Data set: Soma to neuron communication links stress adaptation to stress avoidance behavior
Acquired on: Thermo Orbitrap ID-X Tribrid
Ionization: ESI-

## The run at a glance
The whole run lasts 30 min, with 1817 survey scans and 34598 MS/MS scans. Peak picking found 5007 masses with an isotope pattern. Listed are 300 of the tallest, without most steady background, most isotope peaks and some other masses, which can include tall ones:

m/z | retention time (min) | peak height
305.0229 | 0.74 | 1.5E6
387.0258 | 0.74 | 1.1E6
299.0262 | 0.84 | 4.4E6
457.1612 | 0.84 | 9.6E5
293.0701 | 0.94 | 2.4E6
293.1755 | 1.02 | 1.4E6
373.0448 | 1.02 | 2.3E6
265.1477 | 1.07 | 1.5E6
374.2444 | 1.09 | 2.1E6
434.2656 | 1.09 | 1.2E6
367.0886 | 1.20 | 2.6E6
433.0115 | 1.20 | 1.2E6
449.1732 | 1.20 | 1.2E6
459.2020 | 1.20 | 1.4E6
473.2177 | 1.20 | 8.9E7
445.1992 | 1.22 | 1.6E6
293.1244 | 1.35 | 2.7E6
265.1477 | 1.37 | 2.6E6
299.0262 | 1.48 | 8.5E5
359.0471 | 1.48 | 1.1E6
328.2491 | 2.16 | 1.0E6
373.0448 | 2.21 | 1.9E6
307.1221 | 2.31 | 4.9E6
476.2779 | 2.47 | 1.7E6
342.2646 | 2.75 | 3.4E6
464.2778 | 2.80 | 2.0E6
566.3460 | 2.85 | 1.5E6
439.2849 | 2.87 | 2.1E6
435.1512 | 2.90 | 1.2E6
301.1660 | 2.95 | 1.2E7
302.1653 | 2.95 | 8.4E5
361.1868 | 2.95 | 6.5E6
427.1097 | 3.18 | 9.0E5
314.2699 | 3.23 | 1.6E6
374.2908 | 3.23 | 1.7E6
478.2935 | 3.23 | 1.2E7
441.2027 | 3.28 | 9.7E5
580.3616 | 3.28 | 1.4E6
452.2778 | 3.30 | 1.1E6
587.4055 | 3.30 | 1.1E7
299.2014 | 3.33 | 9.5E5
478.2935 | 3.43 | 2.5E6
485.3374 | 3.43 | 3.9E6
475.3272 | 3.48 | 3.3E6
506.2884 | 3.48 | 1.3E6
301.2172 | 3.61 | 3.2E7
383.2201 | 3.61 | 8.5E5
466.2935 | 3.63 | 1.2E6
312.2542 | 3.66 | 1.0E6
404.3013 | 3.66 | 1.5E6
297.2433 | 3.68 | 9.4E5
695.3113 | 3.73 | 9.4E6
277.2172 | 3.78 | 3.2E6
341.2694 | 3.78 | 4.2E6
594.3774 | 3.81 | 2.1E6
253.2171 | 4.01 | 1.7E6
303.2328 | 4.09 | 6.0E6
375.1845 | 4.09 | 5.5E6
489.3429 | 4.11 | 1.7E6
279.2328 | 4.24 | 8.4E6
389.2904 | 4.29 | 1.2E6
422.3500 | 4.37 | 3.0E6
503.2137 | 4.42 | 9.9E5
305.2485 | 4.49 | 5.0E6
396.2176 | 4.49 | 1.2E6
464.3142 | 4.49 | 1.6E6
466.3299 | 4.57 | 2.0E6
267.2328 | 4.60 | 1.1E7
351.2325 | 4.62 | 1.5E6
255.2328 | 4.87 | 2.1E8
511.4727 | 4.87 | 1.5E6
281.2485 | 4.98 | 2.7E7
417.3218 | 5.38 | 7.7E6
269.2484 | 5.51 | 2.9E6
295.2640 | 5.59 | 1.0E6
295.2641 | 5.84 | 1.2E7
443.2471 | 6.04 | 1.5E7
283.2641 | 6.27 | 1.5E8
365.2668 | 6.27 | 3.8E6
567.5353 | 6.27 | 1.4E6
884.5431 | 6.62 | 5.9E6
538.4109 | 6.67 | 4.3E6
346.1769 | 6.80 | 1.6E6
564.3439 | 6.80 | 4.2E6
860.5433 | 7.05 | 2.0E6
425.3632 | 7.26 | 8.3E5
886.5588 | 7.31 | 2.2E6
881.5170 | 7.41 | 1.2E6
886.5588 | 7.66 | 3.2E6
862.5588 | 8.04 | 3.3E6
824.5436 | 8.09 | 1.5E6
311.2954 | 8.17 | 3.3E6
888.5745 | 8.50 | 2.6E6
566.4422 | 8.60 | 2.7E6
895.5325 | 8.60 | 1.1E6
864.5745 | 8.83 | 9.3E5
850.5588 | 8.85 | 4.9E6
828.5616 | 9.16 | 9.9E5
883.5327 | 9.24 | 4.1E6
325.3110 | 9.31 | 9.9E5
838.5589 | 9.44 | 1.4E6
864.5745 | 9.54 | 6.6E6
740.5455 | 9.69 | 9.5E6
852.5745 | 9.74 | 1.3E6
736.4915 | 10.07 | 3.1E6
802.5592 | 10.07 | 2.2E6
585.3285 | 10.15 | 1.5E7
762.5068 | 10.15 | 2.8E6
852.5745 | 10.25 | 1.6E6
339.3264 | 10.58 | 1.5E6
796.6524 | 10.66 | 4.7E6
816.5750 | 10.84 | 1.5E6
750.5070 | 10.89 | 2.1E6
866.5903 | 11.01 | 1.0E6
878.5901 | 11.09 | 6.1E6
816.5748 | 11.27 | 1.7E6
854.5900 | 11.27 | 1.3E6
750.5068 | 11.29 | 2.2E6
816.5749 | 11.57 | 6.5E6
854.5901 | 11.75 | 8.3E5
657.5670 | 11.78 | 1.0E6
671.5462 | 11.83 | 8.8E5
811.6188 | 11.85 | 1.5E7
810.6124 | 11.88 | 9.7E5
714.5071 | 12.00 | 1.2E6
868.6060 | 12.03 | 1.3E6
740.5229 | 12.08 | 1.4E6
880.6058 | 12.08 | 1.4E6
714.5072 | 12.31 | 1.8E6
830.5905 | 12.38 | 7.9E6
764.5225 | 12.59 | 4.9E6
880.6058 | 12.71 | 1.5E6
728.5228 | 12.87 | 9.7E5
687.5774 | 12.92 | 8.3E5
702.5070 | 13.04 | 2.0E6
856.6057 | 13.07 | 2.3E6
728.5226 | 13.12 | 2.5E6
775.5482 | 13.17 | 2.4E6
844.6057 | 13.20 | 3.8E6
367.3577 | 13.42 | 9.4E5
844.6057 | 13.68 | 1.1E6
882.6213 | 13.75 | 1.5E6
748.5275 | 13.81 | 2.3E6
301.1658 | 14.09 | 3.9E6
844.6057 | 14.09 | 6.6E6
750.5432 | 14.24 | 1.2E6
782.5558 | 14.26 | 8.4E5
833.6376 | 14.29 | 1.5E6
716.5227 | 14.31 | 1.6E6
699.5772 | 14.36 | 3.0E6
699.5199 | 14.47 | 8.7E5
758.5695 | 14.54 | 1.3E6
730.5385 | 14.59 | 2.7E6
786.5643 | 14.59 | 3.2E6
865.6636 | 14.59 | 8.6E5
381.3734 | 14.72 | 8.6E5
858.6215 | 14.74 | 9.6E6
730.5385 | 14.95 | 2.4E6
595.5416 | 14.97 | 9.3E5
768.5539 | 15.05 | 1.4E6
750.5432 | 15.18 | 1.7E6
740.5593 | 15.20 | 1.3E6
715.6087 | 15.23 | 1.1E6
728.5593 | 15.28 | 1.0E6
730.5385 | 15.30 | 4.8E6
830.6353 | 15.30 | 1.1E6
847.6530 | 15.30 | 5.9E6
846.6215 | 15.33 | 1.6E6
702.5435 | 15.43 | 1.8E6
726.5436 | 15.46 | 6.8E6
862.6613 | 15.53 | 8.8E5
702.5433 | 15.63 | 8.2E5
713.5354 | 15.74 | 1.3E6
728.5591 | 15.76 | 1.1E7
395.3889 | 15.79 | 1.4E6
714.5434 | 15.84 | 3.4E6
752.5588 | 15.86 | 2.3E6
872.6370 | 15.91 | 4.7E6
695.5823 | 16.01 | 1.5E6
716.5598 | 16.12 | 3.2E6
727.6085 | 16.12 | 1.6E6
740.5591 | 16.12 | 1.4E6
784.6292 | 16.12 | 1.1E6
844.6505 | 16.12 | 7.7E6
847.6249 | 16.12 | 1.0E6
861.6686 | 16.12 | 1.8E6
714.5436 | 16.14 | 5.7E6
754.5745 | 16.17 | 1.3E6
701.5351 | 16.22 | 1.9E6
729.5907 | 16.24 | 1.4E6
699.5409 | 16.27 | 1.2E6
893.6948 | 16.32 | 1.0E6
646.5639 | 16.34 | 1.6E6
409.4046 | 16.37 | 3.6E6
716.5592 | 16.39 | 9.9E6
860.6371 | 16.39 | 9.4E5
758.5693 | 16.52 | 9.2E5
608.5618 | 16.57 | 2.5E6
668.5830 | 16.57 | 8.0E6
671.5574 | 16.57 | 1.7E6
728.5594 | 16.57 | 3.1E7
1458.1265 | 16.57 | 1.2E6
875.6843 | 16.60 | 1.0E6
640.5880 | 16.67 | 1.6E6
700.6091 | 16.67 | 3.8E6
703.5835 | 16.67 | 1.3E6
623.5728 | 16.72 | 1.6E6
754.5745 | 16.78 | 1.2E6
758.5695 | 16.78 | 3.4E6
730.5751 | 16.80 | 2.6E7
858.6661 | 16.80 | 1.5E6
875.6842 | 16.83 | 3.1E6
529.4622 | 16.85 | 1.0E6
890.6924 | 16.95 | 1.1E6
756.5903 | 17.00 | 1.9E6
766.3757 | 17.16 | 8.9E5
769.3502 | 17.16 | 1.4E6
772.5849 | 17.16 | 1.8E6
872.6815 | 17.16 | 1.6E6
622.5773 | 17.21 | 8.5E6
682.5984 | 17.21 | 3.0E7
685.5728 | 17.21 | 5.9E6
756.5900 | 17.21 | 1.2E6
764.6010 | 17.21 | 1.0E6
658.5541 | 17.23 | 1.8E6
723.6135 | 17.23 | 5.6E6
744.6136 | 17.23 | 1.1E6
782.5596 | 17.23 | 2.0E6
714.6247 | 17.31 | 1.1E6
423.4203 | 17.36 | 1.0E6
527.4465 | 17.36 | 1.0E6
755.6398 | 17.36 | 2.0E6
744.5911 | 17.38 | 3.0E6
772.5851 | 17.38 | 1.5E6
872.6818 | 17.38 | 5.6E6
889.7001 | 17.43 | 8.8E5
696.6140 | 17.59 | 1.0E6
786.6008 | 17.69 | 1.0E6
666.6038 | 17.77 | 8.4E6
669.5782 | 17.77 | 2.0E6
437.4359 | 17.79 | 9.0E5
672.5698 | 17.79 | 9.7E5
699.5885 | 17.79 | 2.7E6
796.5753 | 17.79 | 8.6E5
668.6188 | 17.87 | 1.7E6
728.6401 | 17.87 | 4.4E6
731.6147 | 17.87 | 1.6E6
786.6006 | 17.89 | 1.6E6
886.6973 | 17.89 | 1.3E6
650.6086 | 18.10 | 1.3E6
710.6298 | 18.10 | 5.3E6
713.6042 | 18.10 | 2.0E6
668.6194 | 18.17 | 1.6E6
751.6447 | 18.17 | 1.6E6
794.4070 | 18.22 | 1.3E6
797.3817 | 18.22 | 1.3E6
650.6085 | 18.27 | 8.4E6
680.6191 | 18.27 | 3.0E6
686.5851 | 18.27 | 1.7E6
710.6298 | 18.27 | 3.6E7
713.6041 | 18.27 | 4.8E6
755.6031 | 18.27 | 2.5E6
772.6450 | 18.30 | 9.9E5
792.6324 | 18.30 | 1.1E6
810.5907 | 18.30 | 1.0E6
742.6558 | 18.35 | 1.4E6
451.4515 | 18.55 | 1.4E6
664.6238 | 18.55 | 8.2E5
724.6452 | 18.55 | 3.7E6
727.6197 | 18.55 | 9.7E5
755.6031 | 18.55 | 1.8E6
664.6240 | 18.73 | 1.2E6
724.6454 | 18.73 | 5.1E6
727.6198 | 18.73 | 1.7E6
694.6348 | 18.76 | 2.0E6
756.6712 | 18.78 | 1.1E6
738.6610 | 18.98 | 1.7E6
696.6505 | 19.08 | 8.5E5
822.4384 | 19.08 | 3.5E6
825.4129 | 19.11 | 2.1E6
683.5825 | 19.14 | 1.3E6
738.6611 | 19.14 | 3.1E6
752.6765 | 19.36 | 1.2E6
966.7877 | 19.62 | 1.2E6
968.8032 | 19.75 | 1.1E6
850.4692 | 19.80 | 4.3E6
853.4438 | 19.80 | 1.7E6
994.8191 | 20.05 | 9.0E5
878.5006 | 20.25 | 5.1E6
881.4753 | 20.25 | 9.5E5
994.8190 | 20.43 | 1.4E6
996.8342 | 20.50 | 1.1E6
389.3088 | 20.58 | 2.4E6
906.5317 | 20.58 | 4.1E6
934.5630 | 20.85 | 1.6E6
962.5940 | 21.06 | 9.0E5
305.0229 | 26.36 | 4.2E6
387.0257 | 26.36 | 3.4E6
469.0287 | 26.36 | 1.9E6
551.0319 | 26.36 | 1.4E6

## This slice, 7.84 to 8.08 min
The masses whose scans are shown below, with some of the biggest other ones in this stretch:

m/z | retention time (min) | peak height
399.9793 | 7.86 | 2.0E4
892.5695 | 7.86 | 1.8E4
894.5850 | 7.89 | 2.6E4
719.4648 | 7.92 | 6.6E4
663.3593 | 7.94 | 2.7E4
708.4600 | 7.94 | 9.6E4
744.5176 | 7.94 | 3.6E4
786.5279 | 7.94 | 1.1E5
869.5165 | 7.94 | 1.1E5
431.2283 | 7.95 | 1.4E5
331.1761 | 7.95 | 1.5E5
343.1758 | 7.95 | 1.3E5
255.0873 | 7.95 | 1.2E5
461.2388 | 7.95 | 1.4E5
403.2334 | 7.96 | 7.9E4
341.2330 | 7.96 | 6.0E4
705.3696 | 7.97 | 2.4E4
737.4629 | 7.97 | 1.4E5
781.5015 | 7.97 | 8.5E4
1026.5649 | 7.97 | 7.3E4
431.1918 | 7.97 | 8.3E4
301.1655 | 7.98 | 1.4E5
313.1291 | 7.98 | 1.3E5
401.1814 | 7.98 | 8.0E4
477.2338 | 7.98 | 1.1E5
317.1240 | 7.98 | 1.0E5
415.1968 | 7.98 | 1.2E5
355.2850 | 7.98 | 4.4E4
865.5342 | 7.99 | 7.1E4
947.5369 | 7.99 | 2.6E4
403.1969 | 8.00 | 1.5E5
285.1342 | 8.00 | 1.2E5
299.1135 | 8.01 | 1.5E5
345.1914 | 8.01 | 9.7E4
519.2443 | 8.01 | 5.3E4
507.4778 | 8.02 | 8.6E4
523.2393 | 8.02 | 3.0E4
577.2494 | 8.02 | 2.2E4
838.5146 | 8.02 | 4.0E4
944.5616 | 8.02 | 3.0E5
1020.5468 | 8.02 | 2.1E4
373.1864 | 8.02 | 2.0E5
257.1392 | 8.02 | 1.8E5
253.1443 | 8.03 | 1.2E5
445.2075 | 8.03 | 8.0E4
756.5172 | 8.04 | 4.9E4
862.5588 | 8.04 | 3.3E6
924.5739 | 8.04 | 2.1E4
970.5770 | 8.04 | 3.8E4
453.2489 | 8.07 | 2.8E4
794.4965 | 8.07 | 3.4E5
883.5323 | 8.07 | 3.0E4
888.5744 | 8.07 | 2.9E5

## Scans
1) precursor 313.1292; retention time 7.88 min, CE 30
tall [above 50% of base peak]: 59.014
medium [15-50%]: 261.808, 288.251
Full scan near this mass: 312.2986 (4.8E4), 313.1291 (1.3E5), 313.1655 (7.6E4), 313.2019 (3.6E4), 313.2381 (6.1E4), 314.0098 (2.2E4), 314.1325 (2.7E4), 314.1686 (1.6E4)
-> Tentative composition C15H21O7-. This scan alone may not settle the call. Estimated probability 0.84. The spectrum may be mixed.
Peaks: m/z 59.014 C2H3O2-

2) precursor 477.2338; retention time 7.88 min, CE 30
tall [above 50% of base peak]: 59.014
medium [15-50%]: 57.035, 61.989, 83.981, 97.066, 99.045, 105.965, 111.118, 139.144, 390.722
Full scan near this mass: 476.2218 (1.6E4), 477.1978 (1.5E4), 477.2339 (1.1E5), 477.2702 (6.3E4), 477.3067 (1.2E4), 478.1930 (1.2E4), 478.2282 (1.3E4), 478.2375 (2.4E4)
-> Composition C22H37O11-; not identified further. This scan alone may not settle the call. Estimated probability 0.94.
Peaks: m/z 111.118 C8H15- | m/z 99.045 C5H7O2- | m/z 97.066 C6H9O- | m/z 59.014 C2H3O2- | m/z 57.035 C3H5O-

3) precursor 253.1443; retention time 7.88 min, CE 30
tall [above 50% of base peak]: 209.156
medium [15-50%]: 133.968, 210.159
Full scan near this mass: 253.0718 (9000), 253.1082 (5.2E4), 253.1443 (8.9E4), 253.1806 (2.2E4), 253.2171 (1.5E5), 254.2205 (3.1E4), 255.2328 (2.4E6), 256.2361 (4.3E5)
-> Ion C14H21O4-, likely [M-H]- of C14H22O4; structure open. Estimated probability 0.77. The spectrum may be mixed.
Peaks: m/z 209.156 C13H21O2- (CO2 lost)
Structure candidates for C14H22O4 [M-H]-, most likely first: C=C1C(=O)OC(CCCCCCCC)C1C(=O)O: 26% | 4-methyl-2-octyl-5-oxo-2H-furan-3-carboxylic acid, CCCCCCCCC1OC(=O)C(C)=C1C(=O)O: 5% | something else: 69%

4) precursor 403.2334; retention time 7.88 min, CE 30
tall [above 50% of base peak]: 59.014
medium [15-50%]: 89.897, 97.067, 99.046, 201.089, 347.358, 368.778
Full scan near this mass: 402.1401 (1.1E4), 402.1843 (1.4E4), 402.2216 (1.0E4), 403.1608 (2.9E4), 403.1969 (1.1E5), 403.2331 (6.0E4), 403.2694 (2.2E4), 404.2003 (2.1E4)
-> Tentative composition C20H35O8-. Estimated probability 0.65. The spectrum may be mixed.
Peaks: m/z 99.046 C5H7O2- | m/z 97.067 C6H9O- | m/z 59.014 C2H3O2-

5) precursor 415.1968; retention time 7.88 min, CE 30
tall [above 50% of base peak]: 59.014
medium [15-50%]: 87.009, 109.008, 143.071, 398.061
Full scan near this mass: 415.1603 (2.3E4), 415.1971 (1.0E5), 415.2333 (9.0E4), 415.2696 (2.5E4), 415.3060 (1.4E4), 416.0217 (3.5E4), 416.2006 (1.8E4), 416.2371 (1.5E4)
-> Tentative composition C20H31O9-. Estimated probability 0.71. The spectrum may be mixed.
Peaks: m/z 143.071 C7H11O3- | m/z 87.009 C3H3O3- | m/z 59.014 C2H3O2-

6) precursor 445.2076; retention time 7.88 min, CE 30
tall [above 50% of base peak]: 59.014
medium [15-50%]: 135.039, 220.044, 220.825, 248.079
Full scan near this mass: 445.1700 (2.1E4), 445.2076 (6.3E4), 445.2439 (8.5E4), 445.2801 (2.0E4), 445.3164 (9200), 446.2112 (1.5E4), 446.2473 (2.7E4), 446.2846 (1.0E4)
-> Tentative composition C21H33O10-. This scan alone may not settle the call. Estimated probability 0.88. The spectrum may be mixed.
Peaks: m/z 59.014 C2H3O2-

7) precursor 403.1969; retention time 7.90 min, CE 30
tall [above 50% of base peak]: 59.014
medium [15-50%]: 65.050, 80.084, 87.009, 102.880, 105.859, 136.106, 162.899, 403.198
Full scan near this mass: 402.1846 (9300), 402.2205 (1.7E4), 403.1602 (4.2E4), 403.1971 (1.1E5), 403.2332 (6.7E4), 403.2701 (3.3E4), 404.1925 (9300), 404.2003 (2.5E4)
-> Composition C19H31O9-; not identified further. This scan alone may not settle the call. The spectrum may be mixed.

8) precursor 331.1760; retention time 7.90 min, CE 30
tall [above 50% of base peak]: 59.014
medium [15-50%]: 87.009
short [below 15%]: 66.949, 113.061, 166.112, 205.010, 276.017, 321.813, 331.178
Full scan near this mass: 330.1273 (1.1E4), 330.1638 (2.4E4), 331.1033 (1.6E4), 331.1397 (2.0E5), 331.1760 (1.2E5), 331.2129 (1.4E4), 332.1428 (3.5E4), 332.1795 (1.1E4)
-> Composition C16H27O7-; not identified further. Estimated probability 0.98.
Peaks: m/z 331.178 C16H27O7- precursor | m/z 113.061 C6H9O2- | m/z 87.009 C3H3O3- | m/z 59.014 C2H3O2-

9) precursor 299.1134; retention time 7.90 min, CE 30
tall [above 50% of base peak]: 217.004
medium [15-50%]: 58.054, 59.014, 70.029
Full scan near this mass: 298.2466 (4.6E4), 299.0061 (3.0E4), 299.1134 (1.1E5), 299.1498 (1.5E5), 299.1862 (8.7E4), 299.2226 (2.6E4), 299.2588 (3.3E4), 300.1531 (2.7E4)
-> Composition C14H19O7-; not identified further. This scan alone may not settle the call. The spectrum may be mixed.

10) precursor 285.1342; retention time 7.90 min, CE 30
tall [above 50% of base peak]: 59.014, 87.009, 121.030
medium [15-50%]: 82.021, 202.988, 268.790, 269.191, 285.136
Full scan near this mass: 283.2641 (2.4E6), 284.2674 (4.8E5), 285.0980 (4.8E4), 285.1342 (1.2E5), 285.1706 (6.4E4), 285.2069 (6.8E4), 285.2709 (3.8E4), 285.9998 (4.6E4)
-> Composition C14H21O6-; not identified further. This scan alone may not settle the call. Estimated probability 0.97. The spectrum may be mixed.
Peaks: m/z 285.136 C14H21O6- precursor | m/z 121.030 C7H5O2- | m/z 87.009 C3H3O3- | m/z 59.014 C2H3O2-

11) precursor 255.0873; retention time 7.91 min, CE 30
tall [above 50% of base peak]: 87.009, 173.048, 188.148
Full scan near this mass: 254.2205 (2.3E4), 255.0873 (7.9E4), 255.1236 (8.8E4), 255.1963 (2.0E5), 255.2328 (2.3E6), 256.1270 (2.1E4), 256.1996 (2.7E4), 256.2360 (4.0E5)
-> Tentative composition C12H15O6-. This scan alone may not settle the call. The spectrum may be mixed.

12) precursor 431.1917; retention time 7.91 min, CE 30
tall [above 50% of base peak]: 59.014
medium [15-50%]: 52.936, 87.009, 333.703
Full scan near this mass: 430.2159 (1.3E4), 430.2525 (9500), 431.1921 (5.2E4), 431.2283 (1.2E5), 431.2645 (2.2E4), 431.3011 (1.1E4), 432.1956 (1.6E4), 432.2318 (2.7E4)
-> Tentative composition C20H31O10-. Estimated probability 0.85. The spectrum may be mixed.
Peaks: m/z 87.009 C3H3O3- | m/z 59.014 C2H3O2-

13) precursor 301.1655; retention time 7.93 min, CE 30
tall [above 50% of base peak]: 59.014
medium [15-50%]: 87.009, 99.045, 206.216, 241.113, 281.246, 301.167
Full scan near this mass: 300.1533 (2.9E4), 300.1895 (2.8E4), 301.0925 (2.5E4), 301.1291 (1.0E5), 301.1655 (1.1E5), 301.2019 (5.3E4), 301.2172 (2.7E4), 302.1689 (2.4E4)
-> Composition C15H25O6-; not identified further. Estimated probability 1.00.
Peaks: m/z 301.167 C15H25O6- precursor | m/z 99.045 C5H7O2- | m/z 87.009 C3H3O3- | m/z 59.014 C2H3O2-

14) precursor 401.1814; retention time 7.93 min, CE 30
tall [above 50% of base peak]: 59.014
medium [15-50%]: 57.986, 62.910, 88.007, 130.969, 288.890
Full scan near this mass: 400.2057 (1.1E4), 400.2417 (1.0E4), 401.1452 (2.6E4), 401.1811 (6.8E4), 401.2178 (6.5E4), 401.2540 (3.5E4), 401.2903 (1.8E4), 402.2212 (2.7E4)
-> Composition C19H29O9-; not identified further. This scan alone may not settle the call. Estimated probability 0.96. The spectrum may be mixed.
Peaks: m/z 59.014 C2H3O2-

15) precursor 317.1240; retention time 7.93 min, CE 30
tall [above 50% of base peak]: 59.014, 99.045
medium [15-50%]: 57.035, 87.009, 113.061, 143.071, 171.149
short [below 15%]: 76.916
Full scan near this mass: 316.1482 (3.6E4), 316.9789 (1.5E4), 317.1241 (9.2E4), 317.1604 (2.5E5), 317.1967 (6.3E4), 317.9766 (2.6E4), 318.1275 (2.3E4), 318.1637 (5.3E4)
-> Tentative composition C14H21O8-. Estimated probability 0.57. The spectrum may be mixed.
Peaks: m/z 143.071 C7H11O3- | m/z 113.061 C6H9O2- | m/z 99.045 C5H7O2- | m/z 87.009 C3H3O3- | m/z 59.014 C2H3O2- | m/z 57.035 C3H5O-

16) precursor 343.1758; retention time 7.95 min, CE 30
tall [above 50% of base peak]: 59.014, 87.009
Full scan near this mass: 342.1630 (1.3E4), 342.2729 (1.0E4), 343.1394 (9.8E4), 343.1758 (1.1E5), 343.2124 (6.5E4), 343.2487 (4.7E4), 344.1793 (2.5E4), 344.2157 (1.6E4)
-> Composition C17H27O7-; not identified further. Estimated probability 0.99.
Peaks: m/z 87.009 C3H3O3- | m/z 59.014 C2H3O2-

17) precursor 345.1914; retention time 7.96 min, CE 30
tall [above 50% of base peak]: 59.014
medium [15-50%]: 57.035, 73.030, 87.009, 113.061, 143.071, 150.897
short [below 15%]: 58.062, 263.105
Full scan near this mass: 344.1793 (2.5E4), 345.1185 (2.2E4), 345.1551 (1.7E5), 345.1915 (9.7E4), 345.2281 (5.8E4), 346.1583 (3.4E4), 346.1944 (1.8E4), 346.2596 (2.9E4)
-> Composition C17H29O7-; not identified further. Estimated probability 0.98.
Peaks: m/z 143.071 C7H11O3- | m/z 113.061 C6H9O2- | m/z 87.009 C3H3O3- | m/z 73.030 C3H5O2- | m/z 59.014 C2H3O2- | m/z 57.035 C3H5O-

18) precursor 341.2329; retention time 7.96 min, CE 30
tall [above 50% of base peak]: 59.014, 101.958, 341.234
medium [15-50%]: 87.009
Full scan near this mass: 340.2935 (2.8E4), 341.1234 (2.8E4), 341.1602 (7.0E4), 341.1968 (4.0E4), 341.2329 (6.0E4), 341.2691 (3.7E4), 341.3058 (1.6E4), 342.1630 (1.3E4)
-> Composition C19H33O5-; not identified further. Estimated probability 0.94.
Peaks: m/z 341.234 C19H33O5- precursor | m/z 87.009 C3H3O3- | m/z 59.014 C2H3O2-

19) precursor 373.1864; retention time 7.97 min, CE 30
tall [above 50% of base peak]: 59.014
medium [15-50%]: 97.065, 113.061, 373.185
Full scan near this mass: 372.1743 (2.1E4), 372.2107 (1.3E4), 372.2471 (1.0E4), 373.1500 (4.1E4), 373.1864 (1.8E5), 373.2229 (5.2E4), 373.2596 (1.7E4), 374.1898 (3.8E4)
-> Composition C18H29O8-; not identified further. Estimated probability 0.96.
Peaks: m/z 373.185 C18H29O8- precursor | m/z 113.061 C6H9O2- | m/z 97.065 C6H9O- | m/z 59.014 C2H3O2-

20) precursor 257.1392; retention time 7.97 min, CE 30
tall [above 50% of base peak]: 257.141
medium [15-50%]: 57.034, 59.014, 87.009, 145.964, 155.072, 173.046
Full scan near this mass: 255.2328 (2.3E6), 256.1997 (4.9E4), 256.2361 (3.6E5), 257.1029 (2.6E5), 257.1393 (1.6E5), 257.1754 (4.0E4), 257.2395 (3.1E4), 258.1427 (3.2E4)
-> Composition C13H21O5-; not identified further. Estimated probability 0.98.
Peaks: m/z 257.141 C13H21O5- precursor | m/z 173.046 C7H9O5- (C6H12 lost) | m/z 155.072 C8H11O3- | m/z 87.009 C3H3O3- | m/z 59.014 C2H3O2- | m/z 57.034 C3H5O-

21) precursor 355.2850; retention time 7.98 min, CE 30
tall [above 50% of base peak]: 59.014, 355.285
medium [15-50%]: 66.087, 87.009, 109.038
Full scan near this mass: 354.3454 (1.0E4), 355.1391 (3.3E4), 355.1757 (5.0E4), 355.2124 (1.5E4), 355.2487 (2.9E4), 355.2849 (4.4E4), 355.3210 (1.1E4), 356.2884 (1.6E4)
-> Composition C21H39O4-; not identified further. Estimated probability 0.94.
Peaks: m/z 355.285 C21H39O4- precursor | m/z 87.009 C3H3O3- | m/z 59.014 C2H3O2-

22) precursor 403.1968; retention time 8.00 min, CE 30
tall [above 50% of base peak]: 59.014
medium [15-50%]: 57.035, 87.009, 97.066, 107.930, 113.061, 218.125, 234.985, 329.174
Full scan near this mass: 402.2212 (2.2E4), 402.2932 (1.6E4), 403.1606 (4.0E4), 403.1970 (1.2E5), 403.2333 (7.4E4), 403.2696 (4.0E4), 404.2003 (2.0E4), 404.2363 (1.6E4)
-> Composition C19H31O9-; not identified further. Estimated probability 1.00.
Peaks: m/z 113.061 C6H9O2- | m/z 97.066 C6H9O- | m/z 87.009 C3H3O3- | m/z 59.014 C2H3O2- | m/z 57.035 C3H5O-

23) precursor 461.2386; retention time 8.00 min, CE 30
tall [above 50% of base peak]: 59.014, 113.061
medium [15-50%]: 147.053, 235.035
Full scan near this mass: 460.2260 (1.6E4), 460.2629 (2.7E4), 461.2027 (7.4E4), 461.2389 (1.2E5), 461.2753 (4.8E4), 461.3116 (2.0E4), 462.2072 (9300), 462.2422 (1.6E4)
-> Composition C22H37O10-; not identified further. Estimated probability 0.97.
Peaks: m/z 113.061 C6H9O2- | m/z 59.014 C2H3O2-

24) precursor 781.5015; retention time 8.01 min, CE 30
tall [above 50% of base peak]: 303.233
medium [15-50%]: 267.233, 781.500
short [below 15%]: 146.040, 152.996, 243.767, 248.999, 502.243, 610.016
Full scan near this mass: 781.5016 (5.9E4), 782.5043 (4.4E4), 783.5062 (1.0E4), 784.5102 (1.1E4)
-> Lipid: PG 17:1_20:4 (C43H75O10P, [M-H]-).
Peaks: m/z 781.500 C43H74O10P- precursor | m/z 303.233 C20H31O2- | m/z 267.233 C17H31O2- | m/z 152.996 C3H6O5P-

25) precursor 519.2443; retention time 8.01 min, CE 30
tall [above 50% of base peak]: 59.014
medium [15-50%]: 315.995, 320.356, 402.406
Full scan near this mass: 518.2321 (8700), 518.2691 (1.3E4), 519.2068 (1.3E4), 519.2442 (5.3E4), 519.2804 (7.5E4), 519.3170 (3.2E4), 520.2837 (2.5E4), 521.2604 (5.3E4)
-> Tentative composition C24H39O12-. This ion alone may not settle the call. Some main peaks are unassigned, so the spectrum may be mixed. The spectrum may be mixed.

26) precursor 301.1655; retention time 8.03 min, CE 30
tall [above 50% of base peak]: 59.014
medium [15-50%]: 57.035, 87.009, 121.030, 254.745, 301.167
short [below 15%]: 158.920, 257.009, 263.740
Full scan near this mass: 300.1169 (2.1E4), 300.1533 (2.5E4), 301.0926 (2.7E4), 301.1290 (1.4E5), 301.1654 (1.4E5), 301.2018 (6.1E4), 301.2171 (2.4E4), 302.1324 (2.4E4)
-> Composition C15H25O6-; not identified further. Estimated probability 0.99.
Peaks: m/z 301.167 C15H25O6- precursor | m/z 121.030 C7H5O2- | m/z 87.009 C3H3O3- | m/z 59.014 C2H3O2- | m/z 57.035 C3H5O-

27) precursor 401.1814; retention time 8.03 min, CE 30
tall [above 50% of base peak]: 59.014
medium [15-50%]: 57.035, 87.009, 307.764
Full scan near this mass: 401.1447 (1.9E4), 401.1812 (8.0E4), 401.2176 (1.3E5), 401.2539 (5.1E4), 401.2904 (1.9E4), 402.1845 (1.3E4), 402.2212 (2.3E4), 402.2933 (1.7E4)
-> Composition C19H29O9-; not identified further. Estimated probability 0.99.
Peaks: m/z 87.009 C3H3O3- | m/z 59.014 C2H3O2- | m/z 57.035 C3H5O-

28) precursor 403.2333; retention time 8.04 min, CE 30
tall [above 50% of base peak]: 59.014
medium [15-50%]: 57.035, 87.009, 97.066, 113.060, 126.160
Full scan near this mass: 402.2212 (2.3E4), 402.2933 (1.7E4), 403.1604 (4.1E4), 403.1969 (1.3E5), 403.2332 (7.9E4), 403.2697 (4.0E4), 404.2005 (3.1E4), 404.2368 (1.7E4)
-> Composition C20H35O8-; not identified further. Estimated probability 0.98.
Peaks: m/z 113.060 C6H9O2- | m/z 97.066 C6H9O- | m/z 87.009 C3H3O3- | m/z 59.014 C2H3O2- | m/z 57.035 C3H5O-

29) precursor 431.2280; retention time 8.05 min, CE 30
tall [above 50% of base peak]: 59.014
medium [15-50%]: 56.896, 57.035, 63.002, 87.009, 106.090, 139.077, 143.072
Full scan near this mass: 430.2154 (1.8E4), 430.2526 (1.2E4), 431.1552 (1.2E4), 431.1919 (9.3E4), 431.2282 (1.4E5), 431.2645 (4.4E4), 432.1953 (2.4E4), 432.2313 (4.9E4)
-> Composition C21H35O9-; not identified further. Estimated probability 0.96.
Peaks: m/z 143.072 C7H11O3- | m/z 87.009 C3H3O3- | m/z 59.014 C2H3O2- | m/z 57.035 C3H5O-

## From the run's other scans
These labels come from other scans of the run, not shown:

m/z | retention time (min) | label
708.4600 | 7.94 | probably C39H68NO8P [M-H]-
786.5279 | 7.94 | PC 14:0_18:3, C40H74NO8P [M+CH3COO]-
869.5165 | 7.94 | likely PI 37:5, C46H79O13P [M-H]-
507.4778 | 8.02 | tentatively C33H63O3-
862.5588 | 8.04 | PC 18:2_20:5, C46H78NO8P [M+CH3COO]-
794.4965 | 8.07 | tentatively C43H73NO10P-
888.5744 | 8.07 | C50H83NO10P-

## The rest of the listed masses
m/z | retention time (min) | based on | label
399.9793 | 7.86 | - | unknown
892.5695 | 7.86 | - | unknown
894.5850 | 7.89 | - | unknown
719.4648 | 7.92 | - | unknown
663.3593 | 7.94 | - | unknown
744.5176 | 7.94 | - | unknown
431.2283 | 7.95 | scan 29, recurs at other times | C21H35O9- (perhaps background, or a peak's tail)
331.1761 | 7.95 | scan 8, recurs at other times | C16H27O7- (perhaps background, or a peak's tail)
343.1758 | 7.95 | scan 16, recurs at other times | C17H27O7- (perhaps background, or a peak's tail)
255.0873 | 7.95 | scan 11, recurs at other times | tentatively C12H15O6- (the spectrum may be mixed) (perhaps background, or a peak's tail)
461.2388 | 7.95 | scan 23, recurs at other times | C22H37O10- (perhaps background, or a peak's tail)
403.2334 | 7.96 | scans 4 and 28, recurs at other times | tentatively C20H35O8- (the spectrum may be mixed) (perhaps background, or a peak's tail)
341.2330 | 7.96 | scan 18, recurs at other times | C19H33O5- (perhaps background, or a peak's tail)
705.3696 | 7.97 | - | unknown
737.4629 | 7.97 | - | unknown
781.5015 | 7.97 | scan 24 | PG 17:1_20:4 or its isomer BMP, C43H75O10P [M-H]-
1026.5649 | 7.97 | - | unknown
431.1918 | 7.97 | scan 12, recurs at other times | tentatively C20H31O10- (the spectrum may be mixed) (perhaps background, or a peak's tail)
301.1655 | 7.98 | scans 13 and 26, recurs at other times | C15H25O6- (perhaps background, or a peak's tail)
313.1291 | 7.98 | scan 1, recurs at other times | tentatively C15H21O7- (the spectrum may be mixed) (perhaps background, or a peak's tail)
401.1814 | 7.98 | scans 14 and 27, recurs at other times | probably C19H29O9- (the spectrum may be mixed) (perhaps background, or a peak's tail)
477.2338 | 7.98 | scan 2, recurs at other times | probably C22H37O11- (perhaps background, or a peak's tail)
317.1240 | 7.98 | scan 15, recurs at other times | tentatively C14H21O8- (the spectrum may be mixed) (perhaps background, or a peak's tail)
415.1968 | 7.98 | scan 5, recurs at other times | tentatively C20H31O9- (the spectrum may be mixed) (perhaps background, or a peak's tail)
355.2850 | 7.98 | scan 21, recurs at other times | C21H39O4- (perhaps background, or a peak's tail)
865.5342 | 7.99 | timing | probably [M+NO3]- of the molecule that gives 862.5588 (PC 18:2_20:5)
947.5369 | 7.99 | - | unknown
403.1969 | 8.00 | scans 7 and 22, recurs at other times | probably C19H31O9- (the spectrum may be mixed) (perhaps background, or a peak's tail)
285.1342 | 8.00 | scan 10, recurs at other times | probably C14H21O6- (the spectrum may be mixed) (perhaps background, or a peak's tail)
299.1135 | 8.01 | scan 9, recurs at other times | probably C14H19O7- (the spectrum may be mixed) (perhaps background, or a peak's tail)
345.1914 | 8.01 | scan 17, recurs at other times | C17H29O7- (perhaps background, or a peak's tail)
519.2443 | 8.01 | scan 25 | tentatively C24H39O12- (the spectrum may be mixed)
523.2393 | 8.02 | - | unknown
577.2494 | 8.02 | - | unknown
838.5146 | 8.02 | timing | probably [M+Cl]- of the molecule that gives 862.5588 (PC 18:2_20:5)
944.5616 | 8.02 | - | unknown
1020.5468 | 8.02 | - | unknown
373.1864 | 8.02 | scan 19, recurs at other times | C18H29O8- (perhaps background, or a peak's tail)
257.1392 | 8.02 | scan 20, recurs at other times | C13H21O5- (perhaps background, or a peak's tail)
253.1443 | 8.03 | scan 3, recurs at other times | probably C14H22O4 [M-H]- (the spectrum may be mixed) (perhaps background, or a peak's tail)
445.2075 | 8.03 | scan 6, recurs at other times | tentatively C21H33O10- (the spectrum may be mixed) (perhaps background, or a peak's tail)
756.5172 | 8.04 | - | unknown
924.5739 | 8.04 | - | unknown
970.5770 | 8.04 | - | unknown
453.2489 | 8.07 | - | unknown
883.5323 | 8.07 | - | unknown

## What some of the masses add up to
- At 8.04 min, 3 masses probably come from one molecule, PC 18:2_20:5 (C46H78NO8P): 862.5588 [M+CH3COO]-, 838.5146 [M+Cl]- and 865.5342 [M+NO3]-.